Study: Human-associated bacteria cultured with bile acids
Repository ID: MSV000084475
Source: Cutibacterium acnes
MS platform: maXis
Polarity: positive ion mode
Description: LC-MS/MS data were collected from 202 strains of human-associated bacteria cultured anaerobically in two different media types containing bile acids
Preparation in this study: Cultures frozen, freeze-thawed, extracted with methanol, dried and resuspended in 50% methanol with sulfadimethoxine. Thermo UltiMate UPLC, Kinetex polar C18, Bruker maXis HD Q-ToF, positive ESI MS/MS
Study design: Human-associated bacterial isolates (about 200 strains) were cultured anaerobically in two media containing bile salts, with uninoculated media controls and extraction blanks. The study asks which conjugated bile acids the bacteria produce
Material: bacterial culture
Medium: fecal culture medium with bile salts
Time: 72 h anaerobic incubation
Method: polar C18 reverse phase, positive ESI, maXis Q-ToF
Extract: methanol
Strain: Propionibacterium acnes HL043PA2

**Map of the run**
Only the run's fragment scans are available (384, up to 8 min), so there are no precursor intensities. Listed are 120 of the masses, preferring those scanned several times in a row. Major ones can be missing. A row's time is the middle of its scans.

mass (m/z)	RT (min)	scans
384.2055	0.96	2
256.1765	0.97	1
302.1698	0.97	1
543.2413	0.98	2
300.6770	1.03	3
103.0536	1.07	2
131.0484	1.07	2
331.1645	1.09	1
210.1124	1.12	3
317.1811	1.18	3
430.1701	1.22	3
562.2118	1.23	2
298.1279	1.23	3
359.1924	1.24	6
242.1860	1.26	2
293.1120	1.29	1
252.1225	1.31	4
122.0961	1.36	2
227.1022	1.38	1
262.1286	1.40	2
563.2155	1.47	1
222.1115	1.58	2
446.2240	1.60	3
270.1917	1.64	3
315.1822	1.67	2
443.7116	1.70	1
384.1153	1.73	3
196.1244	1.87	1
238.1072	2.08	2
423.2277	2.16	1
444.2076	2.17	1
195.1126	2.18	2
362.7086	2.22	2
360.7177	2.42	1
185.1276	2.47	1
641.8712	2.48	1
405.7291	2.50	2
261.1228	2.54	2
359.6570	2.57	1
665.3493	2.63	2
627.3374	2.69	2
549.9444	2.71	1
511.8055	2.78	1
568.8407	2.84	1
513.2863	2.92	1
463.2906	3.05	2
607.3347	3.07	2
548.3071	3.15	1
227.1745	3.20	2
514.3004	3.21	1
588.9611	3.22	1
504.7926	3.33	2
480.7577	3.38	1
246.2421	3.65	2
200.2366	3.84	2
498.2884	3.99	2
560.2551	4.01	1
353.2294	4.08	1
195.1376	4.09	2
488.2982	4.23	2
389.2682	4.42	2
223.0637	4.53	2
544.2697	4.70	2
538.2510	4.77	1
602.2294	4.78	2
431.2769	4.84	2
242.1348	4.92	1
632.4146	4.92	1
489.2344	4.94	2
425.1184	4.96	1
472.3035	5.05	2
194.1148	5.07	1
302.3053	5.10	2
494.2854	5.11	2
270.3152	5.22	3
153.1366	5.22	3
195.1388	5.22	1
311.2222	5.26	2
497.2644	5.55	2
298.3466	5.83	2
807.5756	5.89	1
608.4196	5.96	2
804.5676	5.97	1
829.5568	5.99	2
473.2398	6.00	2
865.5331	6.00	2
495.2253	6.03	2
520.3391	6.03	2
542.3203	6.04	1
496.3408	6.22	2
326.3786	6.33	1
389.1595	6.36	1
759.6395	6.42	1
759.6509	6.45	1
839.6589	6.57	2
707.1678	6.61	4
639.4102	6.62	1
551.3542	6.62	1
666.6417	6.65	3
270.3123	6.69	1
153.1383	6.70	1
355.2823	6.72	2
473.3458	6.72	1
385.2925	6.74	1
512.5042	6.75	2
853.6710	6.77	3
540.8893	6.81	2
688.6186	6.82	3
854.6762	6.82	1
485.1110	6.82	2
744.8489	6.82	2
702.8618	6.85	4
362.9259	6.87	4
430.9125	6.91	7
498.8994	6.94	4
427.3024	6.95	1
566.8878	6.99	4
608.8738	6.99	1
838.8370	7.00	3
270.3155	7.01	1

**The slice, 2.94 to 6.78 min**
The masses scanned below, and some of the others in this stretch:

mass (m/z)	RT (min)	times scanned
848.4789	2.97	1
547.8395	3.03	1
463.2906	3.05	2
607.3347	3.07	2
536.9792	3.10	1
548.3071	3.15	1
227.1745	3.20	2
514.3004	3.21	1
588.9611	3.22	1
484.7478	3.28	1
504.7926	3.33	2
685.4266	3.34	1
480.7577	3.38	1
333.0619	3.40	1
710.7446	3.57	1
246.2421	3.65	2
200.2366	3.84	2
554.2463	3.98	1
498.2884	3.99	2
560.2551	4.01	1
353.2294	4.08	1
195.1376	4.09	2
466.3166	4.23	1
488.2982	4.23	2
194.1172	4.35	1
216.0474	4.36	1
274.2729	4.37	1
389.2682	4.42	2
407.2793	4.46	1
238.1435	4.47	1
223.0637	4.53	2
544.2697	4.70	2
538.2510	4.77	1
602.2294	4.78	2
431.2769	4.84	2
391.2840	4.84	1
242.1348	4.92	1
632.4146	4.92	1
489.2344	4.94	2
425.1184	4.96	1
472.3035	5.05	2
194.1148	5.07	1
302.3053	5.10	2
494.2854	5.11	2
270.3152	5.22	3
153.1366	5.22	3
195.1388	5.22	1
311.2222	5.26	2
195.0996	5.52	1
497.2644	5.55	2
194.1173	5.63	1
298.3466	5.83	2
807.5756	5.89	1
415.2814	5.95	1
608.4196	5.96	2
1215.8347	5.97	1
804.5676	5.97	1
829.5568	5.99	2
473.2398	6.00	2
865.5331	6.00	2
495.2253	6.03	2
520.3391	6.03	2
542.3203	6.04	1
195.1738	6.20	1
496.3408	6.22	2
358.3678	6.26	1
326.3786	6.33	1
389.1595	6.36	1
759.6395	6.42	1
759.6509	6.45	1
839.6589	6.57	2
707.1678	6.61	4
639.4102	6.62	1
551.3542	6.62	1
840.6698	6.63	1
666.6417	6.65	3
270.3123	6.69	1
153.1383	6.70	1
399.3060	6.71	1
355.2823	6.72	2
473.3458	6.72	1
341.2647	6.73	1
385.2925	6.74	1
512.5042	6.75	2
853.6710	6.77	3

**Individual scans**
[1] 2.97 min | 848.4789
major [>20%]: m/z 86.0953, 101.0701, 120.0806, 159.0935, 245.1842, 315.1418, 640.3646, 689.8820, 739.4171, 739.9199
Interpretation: By mass alone: 120.0806 C8H10N+, 101.0701 C4H9N2O+. Commonly read as 120.0806 (phenylalanine immonium), though other structures fit. No confident formula. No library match.

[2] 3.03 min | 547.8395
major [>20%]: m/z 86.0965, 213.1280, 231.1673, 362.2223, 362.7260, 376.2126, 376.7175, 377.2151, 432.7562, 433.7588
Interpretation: By mass alone: 86.0965 C5H12N+. Commonly read as 86.0965 (leucine or isoleucine immonium), though other structures fit. No confident formula. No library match.

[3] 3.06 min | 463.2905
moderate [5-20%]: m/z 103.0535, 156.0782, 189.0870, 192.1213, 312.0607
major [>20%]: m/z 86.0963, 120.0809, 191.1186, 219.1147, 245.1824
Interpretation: Tentative composition C24H39N4O5+. Estimated probability 0.58.
Fragment ions:
- m/z 86.0963 C5H12N+
- m/z 103.0535 C8H7+
- m/z 120.0809 C8H10N+
- m/z 189.0870 C7H13N2O4+
- m/z 191.1186 C11H15N2O+

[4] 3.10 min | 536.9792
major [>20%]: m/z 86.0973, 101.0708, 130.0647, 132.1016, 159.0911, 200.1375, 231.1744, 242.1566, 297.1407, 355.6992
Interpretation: By mass alone: 159.0911 C10H11N2+, 130.0647 C9H8N+, 101.0708 C4H9N2O+, 86.0973 C5H12N+. Commonly read as 159.0911 (tryptophan immonium), 130.0647 (indole methylene), 86.0973 (leucine or isoleucine immonium), though other structures fit. No confident formula. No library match.

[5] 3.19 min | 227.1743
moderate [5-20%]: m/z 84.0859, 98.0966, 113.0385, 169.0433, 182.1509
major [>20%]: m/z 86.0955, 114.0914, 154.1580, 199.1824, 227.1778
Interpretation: Composition C12H23N2O2+; not identified further. Estimated probability 0.98. Likely class: Carboxylic acids and derivatives. A better scan would help confirm this.
Fragment ions:
- m/z 86.0955 C5H12N+ loss of C7H11NO2
- m/z 98.0966 C6H12N+ loss of C6H11NO2
- m/z 113.0385 C9H5+
- m/z 114.0914 C6H12NO+ loss of C6H11NO
- m/z 154.1580 C10H20N+ loss of C2H3NO2
- m/z 227.1778 C12H23N2O2+ precursor

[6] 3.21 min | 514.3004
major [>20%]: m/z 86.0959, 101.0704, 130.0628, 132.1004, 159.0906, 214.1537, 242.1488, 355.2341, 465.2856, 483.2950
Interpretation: By mass alone: 101.0704 C4H9N2O+, 86.0959 C5H12N+. Commonly read as 86.0959 (leucine or isoleucine immonium), though other structures fit. No confident formula. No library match.

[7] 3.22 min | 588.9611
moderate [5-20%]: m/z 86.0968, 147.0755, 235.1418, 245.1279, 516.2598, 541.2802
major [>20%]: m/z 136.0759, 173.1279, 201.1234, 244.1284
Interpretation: By mass alone: 147.0755 C5H11N2O3+, 136.0759 C8H10NO+, 86.0968 C5H12N+. Commonly read as 136.0759 (tyrosine immonium), 86.0968 (leucine or isoleucine immonium), though other structures fit. No confident formula. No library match.

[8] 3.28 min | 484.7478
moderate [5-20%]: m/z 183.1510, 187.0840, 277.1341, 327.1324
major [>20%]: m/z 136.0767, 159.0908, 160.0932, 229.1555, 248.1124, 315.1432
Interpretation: By mass alone: 159.0908 C10H11N2+. Commonly read as 159.0908 (tryptophan immonium), though other structures fit. No confident formula. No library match.

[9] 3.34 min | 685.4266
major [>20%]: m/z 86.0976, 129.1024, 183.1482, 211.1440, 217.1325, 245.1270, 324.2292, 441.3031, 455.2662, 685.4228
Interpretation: Ion C36H57N6O7+, likely [M+H]+ of C36H56N6O7; structure open. Estimated probability 0.94.
Fragment ions:
- m/z 129.1024 C6H13N2O+
- m/z 183.1482 C10H19N2O+
- m/z 211.1440 C11H19N2O2+
- m/z 324.2292 C17H30N3O3+
- m/z 441.3031 C17H41N6O7+
- m/z 455.2662 C25H35N4O4+
- m/z 685.4228 C36H57N6O7+ precursor
Ranked candidates for C36H56N6O7 [M+H]+:
- CCC(C)C(NC(=O)C(NC(=O)C1CCCN1C(=O)C(Cc1ccccc1)NC(=O)C1CCCN1)C(C)CC)C(=O)NC(C(=O)O)C(C)C: 13%
- CCC(C)C(NC(=O)C1CCCN1C(=O)C(Cc1ccccc1)NC(=O)C1CCCN1)C(=O)NC(CC(C)C)C(=O)NC(C(=O)O)C(C)C (in silico): 3%
- something else: 84%

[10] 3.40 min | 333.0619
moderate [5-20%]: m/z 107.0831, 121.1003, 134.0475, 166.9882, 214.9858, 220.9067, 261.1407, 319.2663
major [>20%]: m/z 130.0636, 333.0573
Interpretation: By mass alone: 121.1003 C9H13+. No confident formula. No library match.

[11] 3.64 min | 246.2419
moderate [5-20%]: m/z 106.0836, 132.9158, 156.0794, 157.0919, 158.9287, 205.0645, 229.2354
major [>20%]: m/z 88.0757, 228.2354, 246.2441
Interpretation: Composition C14H32NO2+; not identified further. A better scan would help confirm this.

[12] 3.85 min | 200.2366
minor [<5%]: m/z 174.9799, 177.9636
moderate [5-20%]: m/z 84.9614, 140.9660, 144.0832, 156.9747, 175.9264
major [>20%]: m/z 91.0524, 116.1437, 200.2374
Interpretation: Composition C13H30N+; not identified further. A better scan would help confirm this.

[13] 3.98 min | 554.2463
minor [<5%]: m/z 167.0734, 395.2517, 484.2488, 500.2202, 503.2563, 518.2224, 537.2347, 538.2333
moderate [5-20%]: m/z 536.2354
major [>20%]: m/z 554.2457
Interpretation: Losses from the precursor: H2O to 536.2354. No confident formula. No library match.

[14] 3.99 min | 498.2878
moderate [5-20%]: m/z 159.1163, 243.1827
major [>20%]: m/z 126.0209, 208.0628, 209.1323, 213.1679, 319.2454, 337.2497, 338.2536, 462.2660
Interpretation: Ion C26H44NO6S+, likely [M+H]+ of C26H43NO6S; structure open. Estimated probability 0.70. Likely class: Steroids and steroid derivatives.
Fragment ions:
- m/z 126.0209 C2H8NO3S+
- m/z 159.1163 C12H15+
- m/z 208.0628 C7H14NO4S+
- m/z 209.1323 C16H17+
- m/z 213.1679 C13H25S+
- m/z 319.2454 C21H35S+ loss of C5H9NO6
- m/z 462.2660 C26H40NO4S+ loss of 2 H2O

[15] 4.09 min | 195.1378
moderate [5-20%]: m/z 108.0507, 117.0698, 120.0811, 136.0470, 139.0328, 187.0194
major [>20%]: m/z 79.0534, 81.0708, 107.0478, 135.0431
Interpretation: Composition C12H19O2+; not identified further. A better scan would help confirm this.

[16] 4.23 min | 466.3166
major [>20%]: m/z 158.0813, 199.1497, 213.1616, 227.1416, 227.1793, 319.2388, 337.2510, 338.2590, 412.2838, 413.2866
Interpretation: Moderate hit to glycocholic acid, CC(CCC(=O)NCC(=O)O)C1CCC2C3C(O)CC4CC(O)CCC4(C)C3CC(O)C12C; C26H43NO6 as [M+H]+. The formula is firmer than the structure.
Fragment ions:
- m/z 158.0813 C7H12NO3+
- m/z 227.1416 C16H19O+
- m/z 227.1793 C17H23+
- m/z 337.2510 C24H33O+
- m/z 338.2590 C24H34O+•
- m/z 412.2838 C26H38NO3+ loss of 3 H2O

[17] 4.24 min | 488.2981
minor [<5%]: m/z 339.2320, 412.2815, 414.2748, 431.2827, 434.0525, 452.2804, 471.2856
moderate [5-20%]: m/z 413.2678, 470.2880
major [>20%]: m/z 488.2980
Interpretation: Comes out with scan 16, and together they fit one molecule, C26H43NO6, as [M+H]+ there and [M+Na]+ here. Likely glycocholic acid, CC(CCC(=O)NCC(=O)O)C1CCC2C3C(O)CC4CC(O)CCC4(C)C3CC(O)C12C or a close isomer (C26H43NO6, [M+Na]+). Estimated probability 0.77.
Fragment ions:
- m/z 339.2320 C23H31O2+
- m/z 412.2815 C24H39NNaO3+ loss of C2H4O3
- m/z 470.2880 C26H41NNaO5+ loss of H2O
- m/z 488.2980 C26H43NNaO6+ precursor
Ranked candidates for C26H43NO6 [M+Na]+:
- glycocholic acid, CC(CCC(=O)NCC(=O)O)C1CCC2C3C(O)CC4CC(O)CCC4(C)C3CC(O)C12C: 37%
- CC(CCC(=O)NCC(=O)O)C1CCC2C3CC(O)C4CC(O)CCC4(C)C3CC(O)C12C: 11%
- CC(CCC(=O)NCC(=O)O)C1CCC2C3(O)CCC4CC(O)CCC4(C)C3CC(O)C12C: 5%
- something else: 47%

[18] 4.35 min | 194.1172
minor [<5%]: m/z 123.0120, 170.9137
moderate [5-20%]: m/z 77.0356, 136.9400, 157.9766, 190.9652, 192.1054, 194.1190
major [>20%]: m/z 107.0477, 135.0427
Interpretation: Composition C11H16NO2+; not identified further. A better scan would help confirm this.

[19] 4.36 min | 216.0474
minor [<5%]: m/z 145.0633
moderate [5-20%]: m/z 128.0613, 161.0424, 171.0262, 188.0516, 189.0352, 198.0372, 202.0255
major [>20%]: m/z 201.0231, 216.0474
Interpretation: Ion C12H10NOS+, likely [M+H]+ of C12H9NOS; structure open. A better scan would help confirm this. Estimated probability 0.75.
Fragment ions:
- m/z 128.0613 C10H8+•
- m/z 161.0424 C10H9S+ loss of C2HNO
- m/z 171.0262 C11H7S+ loss of CH3NO
- m/z 198.0372 C12H8NS+ loss of H2O
- m/z 201.0231 C11H7NOS+•
- m/z 216.0474 C12H10NOS+ precursor

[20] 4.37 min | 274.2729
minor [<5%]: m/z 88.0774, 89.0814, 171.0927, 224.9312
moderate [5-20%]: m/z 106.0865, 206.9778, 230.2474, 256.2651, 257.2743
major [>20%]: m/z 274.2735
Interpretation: Composition C16H36NO2+; not identified further. A better scan would help confirm this.

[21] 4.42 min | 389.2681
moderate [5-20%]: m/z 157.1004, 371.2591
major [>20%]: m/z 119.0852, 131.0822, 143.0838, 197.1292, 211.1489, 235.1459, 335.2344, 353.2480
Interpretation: Ion C24H37O4+, likely [M+H]+ of C24H36O4; structure open.

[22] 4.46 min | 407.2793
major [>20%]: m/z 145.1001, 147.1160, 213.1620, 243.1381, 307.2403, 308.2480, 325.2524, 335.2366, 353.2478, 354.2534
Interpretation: Composition C24H39O5+; not identified further. A better scan would help confirm this.

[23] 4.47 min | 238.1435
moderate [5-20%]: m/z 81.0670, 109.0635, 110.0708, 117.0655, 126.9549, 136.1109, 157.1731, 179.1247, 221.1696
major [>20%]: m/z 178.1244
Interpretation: Composition C13H20NO3+; not identified further. A better scan would help confirm this.

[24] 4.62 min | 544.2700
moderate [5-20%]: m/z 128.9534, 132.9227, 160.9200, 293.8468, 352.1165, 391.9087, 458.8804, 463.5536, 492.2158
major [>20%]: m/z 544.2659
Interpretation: Tentative composition C31H39NNaO6+. A better scan would help confirm this.

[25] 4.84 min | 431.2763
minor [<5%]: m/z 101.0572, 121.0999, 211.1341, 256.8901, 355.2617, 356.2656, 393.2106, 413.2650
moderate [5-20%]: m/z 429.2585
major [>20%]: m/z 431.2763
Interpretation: Composition C24H40NaO5+; not identified further.

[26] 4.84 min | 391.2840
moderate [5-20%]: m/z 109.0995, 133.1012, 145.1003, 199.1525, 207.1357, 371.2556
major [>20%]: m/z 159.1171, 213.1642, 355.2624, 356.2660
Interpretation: Ion C24H39O4+, likely [M+H-H2O]+ of C24H40O5; structure open. Estimated probability 0.94.
Fragment ions:
- m/z 133.1012 C10H13+
- m/z 145.1003 C11H13+
- m/z 159.1171 C12H15+
- m/z 213.1642 C16H21+ loss of C8H18O4
- m/z 355.2624 C24H35O2+ loss of 2 H2O
Ranked candidates:
- 3alpha,12alpha-Dihydroxy-5beta-chol-8-en-24-oic Acid, CC(CCC(=O)O)C1CCC2C3=C(CC(O)C21C)C1(C)CCC(O)CC1CC3 as [M+H]+: 16%
- cholic acid, CC(CCC(=O)O)C1CCC2C3C(O)CC4CC(O)CCC4(C)C3CC(O)C12C as [M+H-H2O]+: 10%
- avicholic acid, CC(CCC(=O)O)C1C(O)CC2C3C(O)CC4CC(O)CCC4(C)C3CCC21C as [M+H-H2O]+: 3%
- something else: 71%

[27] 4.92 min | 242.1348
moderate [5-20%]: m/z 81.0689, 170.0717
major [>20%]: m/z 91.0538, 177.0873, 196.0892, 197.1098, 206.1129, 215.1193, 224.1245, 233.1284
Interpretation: Losses from the precursor: H2O to 224.1245, 2 H2O to 206.1129. No confident formula. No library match.

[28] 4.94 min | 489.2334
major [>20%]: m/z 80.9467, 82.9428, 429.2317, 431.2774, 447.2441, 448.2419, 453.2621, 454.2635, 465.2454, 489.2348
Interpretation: No confident formula. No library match.

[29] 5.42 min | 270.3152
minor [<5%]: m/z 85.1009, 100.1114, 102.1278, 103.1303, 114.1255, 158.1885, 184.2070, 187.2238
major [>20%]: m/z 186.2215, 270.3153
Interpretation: Composition C18H40N+; not identified further. Estimated probability 1.00.
Fragment ions:
- m/z 102.1278 C6H16N+ loss of C12H24
- m/z 184.2070 C12H26N+ loss of C6H14
- m/z 186.2215 C12H28N+ loss of C6H12
- m/z 270.3153 C18H40N+ precursor

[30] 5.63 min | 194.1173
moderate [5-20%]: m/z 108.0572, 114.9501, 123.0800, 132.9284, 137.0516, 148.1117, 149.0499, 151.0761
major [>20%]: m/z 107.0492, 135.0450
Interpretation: Composition C11H16NO2+; not identified further. Estimated probability 1.00.
Fragment ions:
- m/z 107.0492 C7H7O+ loss of C4H9NO
- m/z 108.0572 C7H8O+•
- m/z 123.0800 C8H11O+ loss of C3H5NO
- m/z 135.0450 C8H7O2+ loss of C3H9N
- m/z 148.1117 C10H14N+ loss of CH2O2
- m/z 151.0761 C9H11O2+ loss of C2H5N
Ranked candidates:
- (4-carboxyphenyl)methyl-trimethylazanium, C[N+](C)(C)Cc1ccc(C(=O)O)cc1 as [M]+: 14%
- 2-phenyl-2-(trimethylazaniumyl)acetate, C[N+](C)(C)C(C(=O)[O-])c1ccccc1 as [M+H]+: 3%
- C[N+](C)(C)CC(=O)c1ccc(O)cc1 as [M]+ (in silico): 3%
- something else: 80%

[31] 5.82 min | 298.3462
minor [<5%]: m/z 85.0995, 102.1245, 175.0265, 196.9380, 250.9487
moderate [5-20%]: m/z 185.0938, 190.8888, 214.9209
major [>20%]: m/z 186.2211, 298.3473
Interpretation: Composition C20H44N+; not identified further. Estimated probability 0.94. Likely class: Organonitrogen compounds.
Fragment ions:
- m/z 186.2211 C12H28N+ loss of C8H16
- m/z 298.3473 C20H44N+ precursor

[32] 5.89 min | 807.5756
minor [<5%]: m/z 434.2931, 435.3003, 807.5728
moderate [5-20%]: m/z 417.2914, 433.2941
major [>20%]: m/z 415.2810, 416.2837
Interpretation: Composition C48H80NaO8+; not identified further. Estimated probability 0.97.
Fragment ions:
- m/z 415.2810 C24H40NaO4+
- m/z 807.5728 C48H80NaO8+ precursor

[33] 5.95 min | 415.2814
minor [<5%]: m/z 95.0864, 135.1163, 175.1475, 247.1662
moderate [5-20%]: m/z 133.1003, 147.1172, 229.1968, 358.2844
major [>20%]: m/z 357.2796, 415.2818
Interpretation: Composition C24H40NaO4+; not identified further. Estimated probability 1.00. Likely class: Steroids and steroid derivatives. Possibly formed in the source.
Fragment ions:
- m/z 95.0864 C7H11+
- m/z 133.1003 C10H13+
- m/z 135.1163 C10H15+
- m/z 147.1172 C11H15+
- m/z 175.1475 C13H19+
- m/z 247.1662 C14H24NaO2+ loss of C10H16O2
- m/z 357.2796 C24H37O2+
- m/z 415.2818 C24H40NaO4+ precursor

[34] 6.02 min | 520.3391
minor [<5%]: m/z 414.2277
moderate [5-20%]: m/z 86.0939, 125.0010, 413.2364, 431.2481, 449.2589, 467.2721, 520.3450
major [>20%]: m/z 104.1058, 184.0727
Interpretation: [M+H]+ of LPC 18:2, C26H50NO7P (rule-based lipid annotation).
Fragment ions:
- m/z 184.0727 C5H15NO4P+
- m/z 520.3450 C26H51NO7P+ precursor

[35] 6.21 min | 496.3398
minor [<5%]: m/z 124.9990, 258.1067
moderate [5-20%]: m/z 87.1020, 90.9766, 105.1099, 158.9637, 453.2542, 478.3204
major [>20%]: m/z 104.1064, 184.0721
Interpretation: [M+H]+ of LPC 16:0, C24H50NO7P (rule-based lipid annotation).
Fragment ions:
- m/z 104.1064 C5H14NO+
- m/z 124.9990 C2H6O4P+

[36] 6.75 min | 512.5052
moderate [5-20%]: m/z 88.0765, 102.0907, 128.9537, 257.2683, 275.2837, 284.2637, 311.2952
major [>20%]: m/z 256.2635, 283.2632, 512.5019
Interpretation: Composition C32H66NO3+; not identified further. Estimated probability 0.99.
Fragment ions:
- m/z 88.0765 C4H10NO+
- m/z 102.0907 C5H12NO+
- m/z 256.2635 C16H34NO+
- m/z 283.2632 C18H35O2+
- m/z 311.2952 C20H39O2+

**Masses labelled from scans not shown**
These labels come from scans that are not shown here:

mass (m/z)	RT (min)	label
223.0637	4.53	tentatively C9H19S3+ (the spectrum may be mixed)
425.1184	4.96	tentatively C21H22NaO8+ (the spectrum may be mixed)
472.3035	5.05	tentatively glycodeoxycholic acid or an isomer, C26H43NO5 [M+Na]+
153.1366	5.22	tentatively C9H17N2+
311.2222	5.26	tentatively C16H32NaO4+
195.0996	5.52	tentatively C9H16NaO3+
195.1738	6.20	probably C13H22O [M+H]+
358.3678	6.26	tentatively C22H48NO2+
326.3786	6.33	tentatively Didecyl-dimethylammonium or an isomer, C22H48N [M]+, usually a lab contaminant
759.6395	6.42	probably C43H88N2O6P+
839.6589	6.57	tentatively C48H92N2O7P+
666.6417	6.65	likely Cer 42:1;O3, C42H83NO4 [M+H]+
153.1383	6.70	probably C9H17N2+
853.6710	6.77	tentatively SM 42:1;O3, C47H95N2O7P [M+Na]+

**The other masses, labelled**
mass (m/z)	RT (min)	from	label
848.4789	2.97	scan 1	unassigned
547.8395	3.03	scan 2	unassigned
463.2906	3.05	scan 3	tentatively C24H39N4O5+
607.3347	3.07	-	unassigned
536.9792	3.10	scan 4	unassigned
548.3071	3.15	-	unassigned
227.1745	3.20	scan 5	probably C12H23N2O2+
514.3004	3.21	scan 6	unassigned
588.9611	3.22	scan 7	unassigned
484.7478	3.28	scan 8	unassigned
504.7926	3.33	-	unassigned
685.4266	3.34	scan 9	probably C36H56N6O7 [M+H]+
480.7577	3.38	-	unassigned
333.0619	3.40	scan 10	unassigned
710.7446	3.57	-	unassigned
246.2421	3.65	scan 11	probably C14H32NO2+
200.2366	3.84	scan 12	probably C13H30N+
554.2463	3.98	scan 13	unassigned
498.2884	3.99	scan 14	probably C26H43NO6S [M+H]+
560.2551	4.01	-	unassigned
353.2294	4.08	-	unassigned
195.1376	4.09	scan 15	probably C12H19O2+
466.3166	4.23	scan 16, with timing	probably [M+H]+ of the molecule that gives 488.2982 (likely glycocholic acid or an isomer)
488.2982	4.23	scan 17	likely glycocholic acid or an isomer, C26H43NO6 [M+Na]+
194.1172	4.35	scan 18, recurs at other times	probably C11H16NO2+ (perhaps background, or a peak's tail)
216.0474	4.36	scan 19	probably C12H9NOS [M+H]+
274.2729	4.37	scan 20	probably C16H36NO2+
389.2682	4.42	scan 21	probably C24H36O4 [M+H]+
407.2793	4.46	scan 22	probably C24H39O5+
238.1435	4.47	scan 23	probably C13H20NO3+
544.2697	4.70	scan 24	tentatively C31H39NNaO6+
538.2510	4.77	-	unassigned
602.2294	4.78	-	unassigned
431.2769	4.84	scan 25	probably C24H40NaO5+
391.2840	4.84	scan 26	probably C24H40O5 [M+H-H2O]+
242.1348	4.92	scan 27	unassigned
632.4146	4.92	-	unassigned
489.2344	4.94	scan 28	unassigned
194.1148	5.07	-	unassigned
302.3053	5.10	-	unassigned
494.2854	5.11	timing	probably [M+2Na-H]+ of the molecule that gives 472.3035 (tentatively glycodeoxycholic acid or an isomer)
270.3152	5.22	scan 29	C18H40N+
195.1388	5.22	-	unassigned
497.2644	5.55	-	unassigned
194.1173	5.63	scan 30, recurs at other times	C11H16NO2+ (perhaps background, or a peak's tail)
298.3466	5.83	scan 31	C20H44N+
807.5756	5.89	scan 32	C48H80NaO8+
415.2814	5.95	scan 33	C24H40NaO4+
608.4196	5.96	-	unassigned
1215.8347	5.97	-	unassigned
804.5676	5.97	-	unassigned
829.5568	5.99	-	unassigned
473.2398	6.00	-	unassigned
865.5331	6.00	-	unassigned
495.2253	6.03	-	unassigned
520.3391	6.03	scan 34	LPC 18:2, C26H50NO7P [M+H]+
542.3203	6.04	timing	probably [M+Na]+ of the molecule that gives 520.3391 (LPC 18:2)
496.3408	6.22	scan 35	LPC 16:0, C24H50NO7P [M+H]+
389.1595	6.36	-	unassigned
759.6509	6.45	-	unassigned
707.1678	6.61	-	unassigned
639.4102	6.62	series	likely a PEG-type polymer or detergent, one of a series with steps of C2H4O
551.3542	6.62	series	likely a PEG-type polymer or detergent, one of a series with steps of C2H4O
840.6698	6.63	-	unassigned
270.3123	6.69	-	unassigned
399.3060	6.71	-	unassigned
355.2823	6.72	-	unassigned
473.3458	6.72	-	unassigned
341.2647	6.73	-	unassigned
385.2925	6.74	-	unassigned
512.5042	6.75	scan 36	C32H66NO3+

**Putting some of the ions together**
- At 4.23 min, 2 masses probably come from one molecule, likely glycocholic acid or an isomer (C26H43NO6): 488.2982 [M+Na]+ and 466.3166 [M+H]+.
- At 5.05 min, 2 masses probably come from one molecule, tentatively glycodeoxycholic acid or an isomer (C26H43NO5): 472.3035 [M+Na]+ and 494.2854 [M+2Na-H]+.
- At 6.03 min, 2 masses probably come from one molecule, LPC 18:2 (C26H50NO7P): 520.3391 [M+H]+ and 542.3203 [M+Na]+.